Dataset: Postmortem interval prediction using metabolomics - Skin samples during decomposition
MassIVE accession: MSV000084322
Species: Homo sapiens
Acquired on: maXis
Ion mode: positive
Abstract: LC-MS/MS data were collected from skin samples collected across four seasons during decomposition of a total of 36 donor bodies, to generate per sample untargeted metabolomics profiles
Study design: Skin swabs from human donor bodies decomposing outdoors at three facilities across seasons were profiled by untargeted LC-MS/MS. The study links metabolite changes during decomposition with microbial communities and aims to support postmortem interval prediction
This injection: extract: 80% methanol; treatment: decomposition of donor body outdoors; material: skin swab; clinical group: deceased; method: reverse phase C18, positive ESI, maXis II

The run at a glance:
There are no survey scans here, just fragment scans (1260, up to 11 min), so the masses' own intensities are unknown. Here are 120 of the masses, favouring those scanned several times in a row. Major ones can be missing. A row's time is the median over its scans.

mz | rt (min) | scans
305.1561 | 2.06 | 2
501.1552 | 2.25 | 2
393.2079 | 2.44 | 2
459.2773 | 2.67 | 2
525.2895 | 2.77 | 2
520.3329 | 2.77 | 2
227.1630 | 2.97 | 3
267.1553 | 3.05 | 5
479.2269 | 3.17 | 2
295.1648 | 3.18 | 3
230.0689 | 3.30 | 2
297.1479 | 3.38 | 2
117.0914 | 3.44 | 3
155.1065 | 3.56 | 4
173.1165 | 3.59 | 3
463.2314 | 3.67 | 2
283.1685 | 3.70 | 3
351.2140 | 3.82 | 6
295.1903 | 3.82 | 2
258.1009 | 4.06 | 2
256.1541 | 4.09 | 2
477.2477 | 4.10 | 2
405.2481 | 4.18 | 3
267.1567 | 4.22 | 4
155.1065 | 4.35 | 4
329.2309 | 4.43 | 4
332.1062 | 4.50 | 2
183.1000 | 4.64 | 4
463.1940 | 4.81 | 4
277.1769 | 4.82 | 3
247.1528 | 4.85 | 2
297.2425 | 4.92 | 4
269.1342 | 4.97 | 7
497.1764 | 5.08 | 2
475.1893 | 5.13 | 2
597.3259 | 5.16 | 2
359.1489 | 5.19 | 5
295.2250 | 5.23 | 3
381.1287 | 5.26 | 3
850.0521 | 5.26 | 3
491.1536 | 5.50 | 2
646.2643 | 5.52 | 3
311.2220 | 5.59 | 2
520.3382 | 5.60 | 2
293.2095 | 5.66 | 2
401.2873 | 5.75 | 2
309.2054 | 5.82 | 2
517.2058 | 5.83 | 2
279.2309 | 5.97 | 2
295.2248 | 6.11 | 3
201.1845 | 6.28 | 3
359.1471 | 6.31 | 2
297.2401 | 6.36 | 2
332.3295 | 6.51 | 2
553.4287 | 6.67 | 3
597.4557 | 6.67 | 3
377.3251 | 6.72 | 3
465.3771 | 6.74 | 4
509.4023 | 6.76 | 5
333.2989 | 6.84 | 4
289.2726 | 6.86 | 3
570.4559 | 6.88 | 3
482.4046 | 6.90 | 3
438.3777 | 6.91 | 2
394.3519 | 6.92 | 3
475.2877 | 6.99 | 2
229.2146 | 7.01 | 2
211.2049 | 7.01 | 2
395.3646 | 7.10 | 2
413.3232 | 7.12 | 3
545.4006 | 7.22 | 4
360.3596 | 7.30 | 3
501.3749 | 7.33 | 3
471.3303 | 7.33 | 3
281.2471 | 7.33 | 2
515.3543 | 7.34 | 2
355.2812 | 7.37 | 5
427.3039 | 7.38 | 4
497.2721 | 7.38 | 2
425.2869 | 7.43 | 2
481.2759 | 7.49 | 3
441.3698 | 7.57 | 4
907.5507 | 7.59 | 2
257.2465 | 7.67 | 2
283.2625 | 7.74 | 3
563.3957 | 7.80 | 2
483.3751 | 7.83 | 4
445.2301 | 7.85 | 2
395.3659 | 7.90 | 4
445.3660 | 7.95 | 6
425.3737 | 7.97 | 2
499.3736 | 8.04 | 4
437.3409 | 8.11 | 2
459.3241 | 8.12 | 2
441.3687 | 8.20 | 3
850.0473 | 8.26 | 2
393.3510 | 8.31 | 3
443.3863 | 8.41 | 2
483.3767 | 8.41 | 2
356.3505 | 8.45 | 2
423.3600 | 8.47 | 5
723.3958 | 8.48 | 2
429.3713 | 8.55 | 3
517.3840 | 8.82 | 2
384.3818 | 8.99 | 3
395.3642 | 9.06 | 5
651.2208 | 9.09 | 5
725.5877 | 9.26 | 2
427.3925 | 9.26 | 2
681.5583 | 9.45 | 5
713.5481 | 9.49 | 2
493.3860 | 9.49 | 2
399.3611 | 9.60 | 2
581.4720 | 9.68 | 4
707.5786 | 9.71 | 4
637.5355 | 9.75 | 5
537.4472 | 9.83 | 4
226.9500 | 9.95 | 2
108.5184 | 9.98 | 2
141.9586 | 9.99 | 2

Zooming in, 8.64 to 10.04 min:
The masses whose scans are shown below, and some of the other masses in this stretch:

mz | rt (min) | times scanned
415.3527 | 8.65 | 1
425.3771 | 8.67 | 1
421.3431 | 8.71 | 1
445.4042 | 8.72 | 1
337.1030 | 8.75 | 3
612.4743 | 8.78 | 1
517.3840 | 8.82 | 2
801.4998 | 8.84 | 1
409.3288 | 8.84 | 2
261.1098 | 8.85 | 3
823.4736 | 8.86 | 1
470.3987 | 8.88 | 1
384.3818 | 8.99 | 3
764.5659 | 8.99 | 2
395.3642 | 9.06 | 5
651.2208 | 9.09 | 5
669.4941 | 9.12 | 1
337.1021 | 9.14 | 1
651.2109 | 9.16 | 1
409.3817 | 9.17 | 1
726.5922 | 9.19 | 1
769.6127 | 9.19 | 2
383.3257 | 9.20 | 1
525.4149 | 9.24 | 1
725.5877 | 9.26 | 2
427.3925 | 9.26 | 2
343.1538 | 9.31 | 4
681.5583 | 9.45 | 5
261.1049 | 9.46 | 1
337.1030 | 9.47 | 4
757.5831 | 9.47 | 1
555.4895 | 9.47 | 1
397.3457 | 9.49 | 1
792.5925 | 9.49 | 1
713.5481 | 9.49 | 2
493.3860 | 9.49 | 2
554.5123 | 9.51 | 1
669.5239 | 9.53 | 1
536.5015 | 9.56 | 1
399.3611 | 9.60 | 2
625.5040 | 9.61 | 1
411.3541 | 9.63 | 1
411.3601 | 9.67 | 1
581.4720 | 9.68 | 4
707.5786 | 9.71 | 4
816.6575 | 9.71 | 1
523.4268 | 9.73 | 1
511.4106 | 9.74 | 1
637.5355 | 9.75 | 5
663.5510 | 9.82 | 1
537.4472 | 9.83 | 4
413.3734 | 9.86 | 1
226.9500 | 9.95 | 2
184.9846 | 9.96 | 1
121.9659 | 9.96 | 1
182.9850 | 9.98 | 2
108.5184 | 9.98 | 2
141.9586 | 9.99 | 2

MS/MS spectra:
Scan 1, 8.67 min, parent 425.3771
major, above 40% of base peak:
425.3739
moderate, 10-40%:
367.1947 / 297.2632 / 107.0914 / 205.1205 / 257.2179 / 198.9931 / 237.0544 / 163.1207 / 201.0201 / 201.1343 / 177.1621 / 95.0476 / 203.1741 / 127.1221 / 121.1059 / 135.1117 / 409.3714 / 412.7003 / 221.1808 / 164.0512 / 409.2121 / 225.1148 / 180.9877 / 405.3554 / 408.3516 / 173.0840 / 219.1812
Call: Tentative composition C30H49O+. This scan alone may not settle the call. Much of the strong signal is not assigned to this ion.

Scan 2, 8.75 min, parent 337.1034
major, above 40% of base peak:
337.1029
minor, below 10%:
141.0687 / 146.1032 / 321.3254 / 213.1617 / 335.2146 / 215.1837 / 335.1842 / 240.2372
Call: Tentative composition C18H18NaO5+. Another ion of the same compound would help confirm this.

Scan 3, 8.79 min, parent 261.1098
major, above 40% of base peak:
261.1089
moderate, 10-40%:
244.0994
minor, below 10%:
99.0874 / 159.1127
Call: The ion is C13H18NaO4+. Another ion of the same compound would help confirm this.

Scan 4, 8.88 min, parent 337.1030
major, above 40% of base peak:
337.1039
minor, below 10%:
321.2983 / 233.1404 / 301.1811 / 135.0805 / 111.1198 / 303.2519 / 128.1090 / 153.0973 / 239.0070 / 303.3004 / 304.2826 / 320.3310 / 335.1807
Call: Tentative composition C18H18NaO5+. Another ion of the same compound would help confirm this.

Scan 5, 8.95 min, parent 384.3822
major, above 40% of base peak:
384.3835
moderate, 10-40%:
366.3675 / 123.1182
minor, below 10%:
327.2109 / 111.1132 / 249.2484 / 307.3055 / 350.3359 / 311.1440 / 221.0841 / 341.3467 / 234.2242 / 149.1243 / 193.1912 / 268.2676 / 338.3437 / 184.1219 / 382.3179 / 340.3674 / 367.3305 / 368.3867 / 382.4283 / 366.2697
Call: The ion is C24H50NO2+. This scan alone may not settle the call.

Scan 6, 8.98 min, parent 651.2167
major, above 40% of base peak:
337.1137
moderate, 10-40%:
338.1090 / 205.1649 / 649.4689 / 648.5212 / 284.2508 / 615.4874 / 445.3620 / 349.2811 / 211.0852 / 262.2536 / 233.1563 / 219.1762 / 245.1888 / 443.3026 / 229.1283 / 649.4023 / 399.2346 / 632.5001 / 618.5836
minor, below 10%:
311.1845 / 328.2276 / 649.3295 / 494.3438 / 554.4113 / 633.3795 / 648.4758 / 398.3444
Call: The ion is C36H36NaO10+. This scan alone may not settle the call.

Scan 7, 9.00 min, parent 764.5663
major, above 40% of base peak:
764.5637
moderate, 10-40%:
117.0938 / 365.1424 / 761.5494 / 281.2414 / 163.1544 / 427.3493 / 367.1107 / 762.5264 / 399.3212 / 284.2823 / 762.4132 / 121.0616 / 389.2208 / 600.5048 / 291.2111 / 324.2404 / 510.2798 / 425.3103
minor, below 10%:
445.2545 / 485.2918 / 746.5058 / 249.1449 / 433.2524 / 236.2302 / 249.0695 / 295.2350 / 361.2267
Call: Tentative composition C42H79NNaO9+. Another ion of the same compound would help confirm this.

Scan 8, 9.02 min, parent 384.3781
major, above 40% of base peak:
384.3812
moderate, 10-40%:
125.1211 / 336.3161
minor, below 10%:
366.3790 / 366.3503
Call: Tentative composition C24H50NO2+. This scan alone may not settle the call. Confidence 0.76.

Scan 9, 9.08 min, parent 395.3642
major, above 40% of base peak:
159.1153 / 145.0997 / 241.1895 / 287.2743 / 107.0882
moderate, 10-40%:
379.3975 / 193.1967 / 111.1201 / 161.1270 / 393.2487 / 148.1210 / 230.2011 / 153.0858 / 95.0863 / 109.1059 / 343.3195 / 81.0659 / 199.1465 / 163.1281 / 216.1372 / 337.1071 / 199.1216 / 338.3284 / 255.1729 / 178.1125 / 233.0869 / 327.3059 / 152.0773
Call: Tentative composition C29H47+. This scan alone may not settle the call.

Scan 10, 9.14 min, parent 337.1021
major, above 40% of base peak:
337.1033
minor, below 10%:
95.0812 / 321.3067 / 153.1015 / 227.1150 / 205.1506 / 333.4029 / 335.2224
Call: The ion is C18H18NaO5+. Another ion of the same compound would help confirm this.

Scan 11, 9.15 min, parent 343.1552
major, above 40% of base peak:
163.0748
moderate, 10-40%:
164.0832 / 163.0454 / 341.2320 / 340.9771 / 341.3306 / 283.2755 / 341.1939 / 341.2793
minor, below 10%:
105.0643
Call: Tentatively Di(propylene glycol) dibenzoate, CC(COCC(C)OC(=O)c1ccccc1)OC(=O)c1ccccc1 (C20H22O5, [M+H]+). Confidence 0.51.
Fragment ions:
- 163.0748 = C10H11O2+ (C10H12O3 lost)
Candidates for C20H22O5 [M+H]+, with the chance of each:
- Di(propylene glycol) dibenzoate, CC(COCC(C)OC(=O)c1ccccc1)OC(=O)c1ccccc1: 0.51
- other: 0.49

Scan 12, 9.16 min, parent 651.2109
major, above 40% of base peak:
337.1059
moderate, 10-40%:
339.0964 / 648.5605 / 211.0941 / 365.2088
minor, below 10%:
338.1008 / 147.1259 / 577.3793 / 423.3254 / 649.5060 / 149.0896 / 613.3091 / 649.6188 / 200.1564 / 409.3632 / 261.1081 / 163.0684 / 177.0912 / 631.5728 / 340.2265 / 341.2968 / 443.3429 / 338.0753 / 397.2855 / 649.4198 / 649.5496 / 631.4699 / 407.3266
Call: Tentative composition C36H36NaO10+. This scan alone may not settle the call. Confidence 0.90.
Fragment ions:
- 339.0964 = C21H16NaO3+
- 261.1081 = C13H18NaO4+
- 211.0941 = C9H16NaO4+
- 177.0912 = C11H13O2+

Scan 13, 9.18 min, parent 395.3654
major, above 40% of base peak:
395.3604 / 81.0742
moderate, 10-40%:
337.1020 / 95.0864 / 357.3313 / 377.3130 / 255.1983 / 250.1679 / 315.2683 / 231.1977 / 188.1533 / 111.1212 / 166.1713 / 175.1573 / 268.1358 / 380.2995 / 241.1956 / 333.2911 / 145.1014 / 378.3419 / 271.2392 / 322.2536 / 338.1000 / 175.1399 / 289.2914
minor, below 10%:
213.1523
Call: Mass differences fit NH3 to 378.3419. Small ions: 95.0864 C7H11+. No formula scored well. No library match.

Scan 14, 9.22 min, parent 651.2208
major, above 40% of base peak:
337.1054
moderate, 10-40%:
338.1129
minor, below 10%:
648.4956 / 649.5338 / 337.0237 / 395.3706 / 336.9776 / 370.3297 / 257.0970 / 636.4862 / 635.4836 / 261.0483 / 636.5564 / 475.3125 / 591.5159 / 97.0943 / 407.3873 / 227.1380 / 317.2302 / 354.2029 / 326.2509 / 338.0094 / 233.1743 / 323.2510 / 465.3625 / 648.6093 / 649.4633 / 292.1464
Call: The ion is C36H36NaO10+. This scan alone may not settle the call. Confidence 0.96.

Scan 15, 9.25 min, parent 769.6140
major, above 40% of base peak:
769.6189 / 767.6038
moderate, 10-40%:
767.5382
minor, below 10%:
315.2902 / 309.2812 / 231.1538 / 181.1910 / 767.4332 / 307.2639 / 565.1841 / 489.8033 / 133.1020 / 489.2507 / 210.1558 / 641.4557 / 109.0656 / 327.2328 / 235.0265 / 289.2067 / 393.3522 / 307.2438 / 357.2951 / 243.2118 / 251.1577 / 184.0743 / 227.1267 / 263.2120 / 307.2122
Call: Tentative composition C43H86NaO9+. Another ion of the same compound would help confirm this.

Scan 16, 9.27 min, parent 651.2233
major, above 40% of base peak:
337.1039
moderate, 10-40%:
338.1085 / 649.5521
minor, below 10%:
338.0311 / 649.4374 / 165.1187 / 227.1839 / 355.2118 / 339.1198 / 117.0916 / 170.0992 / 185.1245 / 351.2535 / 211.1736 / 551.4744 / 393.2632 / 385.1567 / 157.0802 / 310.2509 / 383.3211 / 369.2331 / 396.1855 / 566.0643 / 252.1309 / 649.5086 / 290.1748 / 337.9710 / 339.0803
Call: The ion is C36H36NaO10+. This scan alone may not settle the call. Confidence 0.90.
Fragment ions:
- 117.0916 = C6H13O2+

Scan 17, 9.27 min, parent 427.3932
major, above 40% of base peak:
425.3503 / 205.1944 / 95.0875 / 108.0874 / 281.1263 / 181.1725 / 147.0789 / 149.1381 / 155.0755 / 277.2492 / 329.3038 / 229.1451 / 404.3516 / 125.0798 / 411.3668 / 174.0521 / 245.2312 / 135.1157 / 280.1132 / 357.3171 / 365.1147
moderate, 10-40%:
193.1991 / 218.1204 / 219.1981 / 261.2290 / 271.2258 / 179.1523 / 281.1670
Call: Tentative composition C30H51O+. Much of the strong signal is not assigned to this ion.

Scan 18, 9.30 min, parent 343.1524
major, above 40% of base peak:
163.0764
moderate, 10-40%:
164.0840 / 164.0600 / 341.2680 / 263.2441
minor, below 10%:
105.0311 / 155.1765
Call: [M+H]+ of C20H22O5, probably Di(propylene glycol) dibenzoate, CC(COCC(C)OC(=O)c1ccccc1)OC(=O)c1ccccc1. This scan alone may not settle the call. Confidence 0.79.
Fragment ions:
- 163.0764 = C10H11O2+ from *CC(C)OC(=O)c1ccccc1
Candidates for C20H22O5 [M+H]+, with the chance of each:
- Di(propylene glycol) dibenzoate, CC(COCC(C)OC(=O)c1ccccc1)OC(=O)c1ccccc1: 0.79
- 2-(2-benzoyloxypropoxy)propyl benzoate, CC(COC(=O)c1ccccc1)OCC(C)OC(=O)c1ccccc1: 0.03
- other: 0.18

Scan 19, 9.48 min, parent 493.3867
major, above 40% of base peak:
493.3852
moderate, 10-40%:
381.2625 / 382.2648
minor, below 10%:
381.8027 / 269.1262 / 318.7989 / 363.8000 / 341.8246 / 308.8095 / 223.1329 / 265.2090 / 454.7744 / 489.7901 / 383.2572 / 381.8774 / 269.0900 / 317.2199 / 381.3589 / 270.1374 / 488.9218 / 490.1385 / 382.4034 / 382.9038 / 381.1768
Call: Tentative composition C28H54NaO5+. This scan alone may not settle the call.

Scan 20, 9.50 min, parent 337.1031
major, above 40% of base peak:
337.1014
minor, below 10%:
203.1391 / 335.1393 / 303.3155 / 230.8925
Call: Tentative composition C18H18NaO5+. Another ion of the same compound would help confirm this.

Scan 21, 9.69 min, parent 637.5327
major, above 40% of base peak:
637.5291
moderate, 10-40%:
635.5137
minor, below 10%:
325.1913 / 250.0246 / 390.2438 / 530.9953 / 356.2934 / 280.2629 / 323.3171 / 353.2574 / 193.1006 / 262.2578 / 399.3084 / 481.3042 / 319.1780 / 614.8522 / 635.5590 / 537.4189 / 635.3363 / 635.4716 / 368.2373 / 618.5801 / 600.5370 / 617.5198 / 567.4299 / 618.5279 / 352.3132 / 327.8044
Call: Tentative composition C39H71O6+. The selected precursor is its M+2 isotope peak.

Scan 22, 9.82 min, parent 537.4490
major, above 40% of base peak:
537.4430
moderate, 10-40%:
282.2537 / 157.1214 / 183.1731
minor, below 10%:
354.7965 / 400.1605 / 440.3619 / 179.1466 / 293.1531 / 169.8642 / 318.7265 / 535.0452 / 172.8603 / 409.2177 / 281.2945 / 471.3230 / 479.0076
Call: Formula candidates: C33H61O5+ 0.11. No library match.

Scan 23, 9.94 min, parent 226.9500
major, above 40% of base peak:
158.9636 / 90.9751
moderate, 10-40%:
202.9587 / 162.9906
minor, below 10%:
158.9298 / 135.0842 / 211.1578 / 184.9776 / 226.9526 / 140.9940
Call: Reads as salt cluster ion. Confidence 0.80.

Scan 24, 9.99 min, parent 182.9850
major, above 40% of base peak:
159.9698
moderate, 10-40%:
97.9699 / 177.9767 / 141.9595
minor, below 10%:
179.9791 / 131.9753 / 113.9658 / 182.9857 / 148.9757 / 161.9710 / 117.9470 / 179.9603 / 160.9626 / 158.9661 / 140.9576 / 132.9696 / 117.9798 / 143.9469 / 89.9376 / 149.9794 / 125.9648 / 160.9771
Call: Reads as inorganic or metal-containing ion. Confidence 0.80.

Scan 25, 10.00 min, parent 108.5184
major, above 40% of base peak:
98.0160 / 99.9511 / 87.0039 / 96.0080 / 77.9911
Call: Reads as inorganic or metal-containing ion. This scan alone may not settle the call. Confidence 0.76.

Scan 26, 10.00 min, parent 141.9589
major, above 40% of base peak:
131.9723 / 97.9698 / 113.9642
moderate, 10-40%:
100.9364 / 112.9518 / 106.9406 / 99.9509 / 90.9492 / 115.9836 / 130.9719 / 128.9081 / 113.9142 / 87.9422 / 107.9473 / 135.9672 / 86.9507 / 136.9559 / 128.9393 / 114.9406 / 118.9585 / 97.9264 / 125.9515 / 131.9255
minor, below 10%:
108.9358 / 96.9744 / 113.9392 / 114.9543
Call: Reads as inorganic or metal-containing ion. This scan alone may not settle the call. Confidence 0.78.

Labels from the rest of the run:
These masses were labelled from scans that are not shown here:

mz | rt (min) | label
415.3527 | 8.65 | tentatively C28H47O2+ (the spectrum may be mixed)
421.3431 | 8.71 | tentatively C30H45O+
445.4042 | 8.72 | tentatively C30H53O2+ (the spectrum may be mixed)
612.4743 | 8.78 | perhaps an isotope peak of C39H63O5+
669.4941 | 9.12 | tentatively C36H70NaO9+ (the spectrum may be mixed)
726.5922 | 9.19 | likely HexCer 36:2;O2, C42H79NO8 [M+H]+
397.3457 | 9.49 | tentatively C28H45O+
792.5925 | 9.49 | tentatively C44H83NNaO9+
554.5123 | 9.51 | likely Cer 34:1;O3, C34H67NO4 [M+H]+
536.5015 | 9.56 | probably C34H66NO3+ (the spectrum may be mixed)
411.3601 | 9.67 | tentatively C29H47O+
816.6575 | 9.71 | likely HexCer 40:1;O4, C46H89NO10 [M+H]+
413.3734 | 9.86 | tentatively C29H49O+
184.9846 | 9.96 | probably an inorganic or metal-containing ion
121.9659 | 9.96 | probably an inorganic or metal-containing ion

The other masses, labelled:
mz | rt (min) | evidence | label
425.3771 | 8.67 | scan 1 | tentatively C30H49O+ (the spectrum may be mixed)
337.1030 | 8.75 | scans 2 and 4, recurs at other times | tentatively C18H18NaO5+ (perhaps background, or a peak's tail)
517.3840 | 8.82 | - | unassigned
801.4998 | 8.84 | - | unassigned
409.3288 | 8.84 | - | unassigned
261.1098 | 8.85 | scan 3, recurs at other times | probably C13H18NaO4+ (perhaps background, or a peak's tail)
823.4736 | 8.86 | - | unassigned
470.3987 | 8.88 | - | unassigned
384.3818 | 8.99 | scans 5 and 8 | probably C24H50NO2+
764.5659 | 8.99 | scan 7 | tentatively C42H79NNaO9+
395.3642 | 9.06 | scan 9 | tentatively C29H47+
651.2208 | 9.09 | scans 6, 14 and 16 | probably C36H36NaO10+
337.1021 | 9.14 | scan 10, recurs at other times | probably C18H18NaO5+ (perhaps background, or a peak's tail)
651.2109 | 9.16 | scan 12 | tentatively C36H36NaO10+
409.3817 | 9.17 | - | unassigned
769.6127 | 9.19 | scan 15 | tentatively C43H86NaO9+
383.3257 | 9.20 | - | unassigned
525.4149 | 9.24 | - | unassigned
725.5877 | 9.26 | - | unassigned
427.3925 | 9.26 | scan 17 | tentatively C30H51O+ (the spectrum may be mixed)
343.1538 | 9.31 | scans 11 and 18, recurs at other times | likely Di(propylene glycol) dibenzoate, C20H22O5 [M+H]+, usually a lab contaminant (perhaps background, or a peak's tail)
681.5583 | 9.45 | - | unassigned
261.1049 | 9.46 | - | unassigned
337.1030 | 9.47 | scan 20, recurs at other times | tentatively C18H18NaO5+ (perhaps background, or a peak's tail)
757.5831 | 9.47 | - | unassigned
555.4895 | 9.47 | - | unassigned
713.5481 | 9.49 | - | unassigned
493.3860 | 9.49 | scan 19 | tentatively C28H54NaO5+
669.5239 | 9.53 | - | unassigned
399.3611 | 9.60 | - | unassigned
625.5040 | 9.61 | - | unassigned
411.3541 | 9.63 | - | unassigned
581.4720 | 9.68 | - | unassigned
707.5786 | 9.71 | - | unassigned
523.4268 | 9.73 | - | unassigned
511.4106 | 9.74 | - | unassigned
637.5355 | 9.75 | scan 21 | perhaps an isotope peak of C39H71O6+
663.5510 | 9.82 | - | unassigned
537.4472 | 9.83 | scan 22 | unassigned
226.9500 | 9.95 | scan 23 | probably a salt cluster ion
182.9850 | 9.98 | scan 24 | probably an inorganic or metal-containing ion
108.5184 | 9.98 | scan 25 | probably an inorganic or metal-containing ion
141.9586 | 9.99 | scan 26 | probably an inorganic or metal-containing ion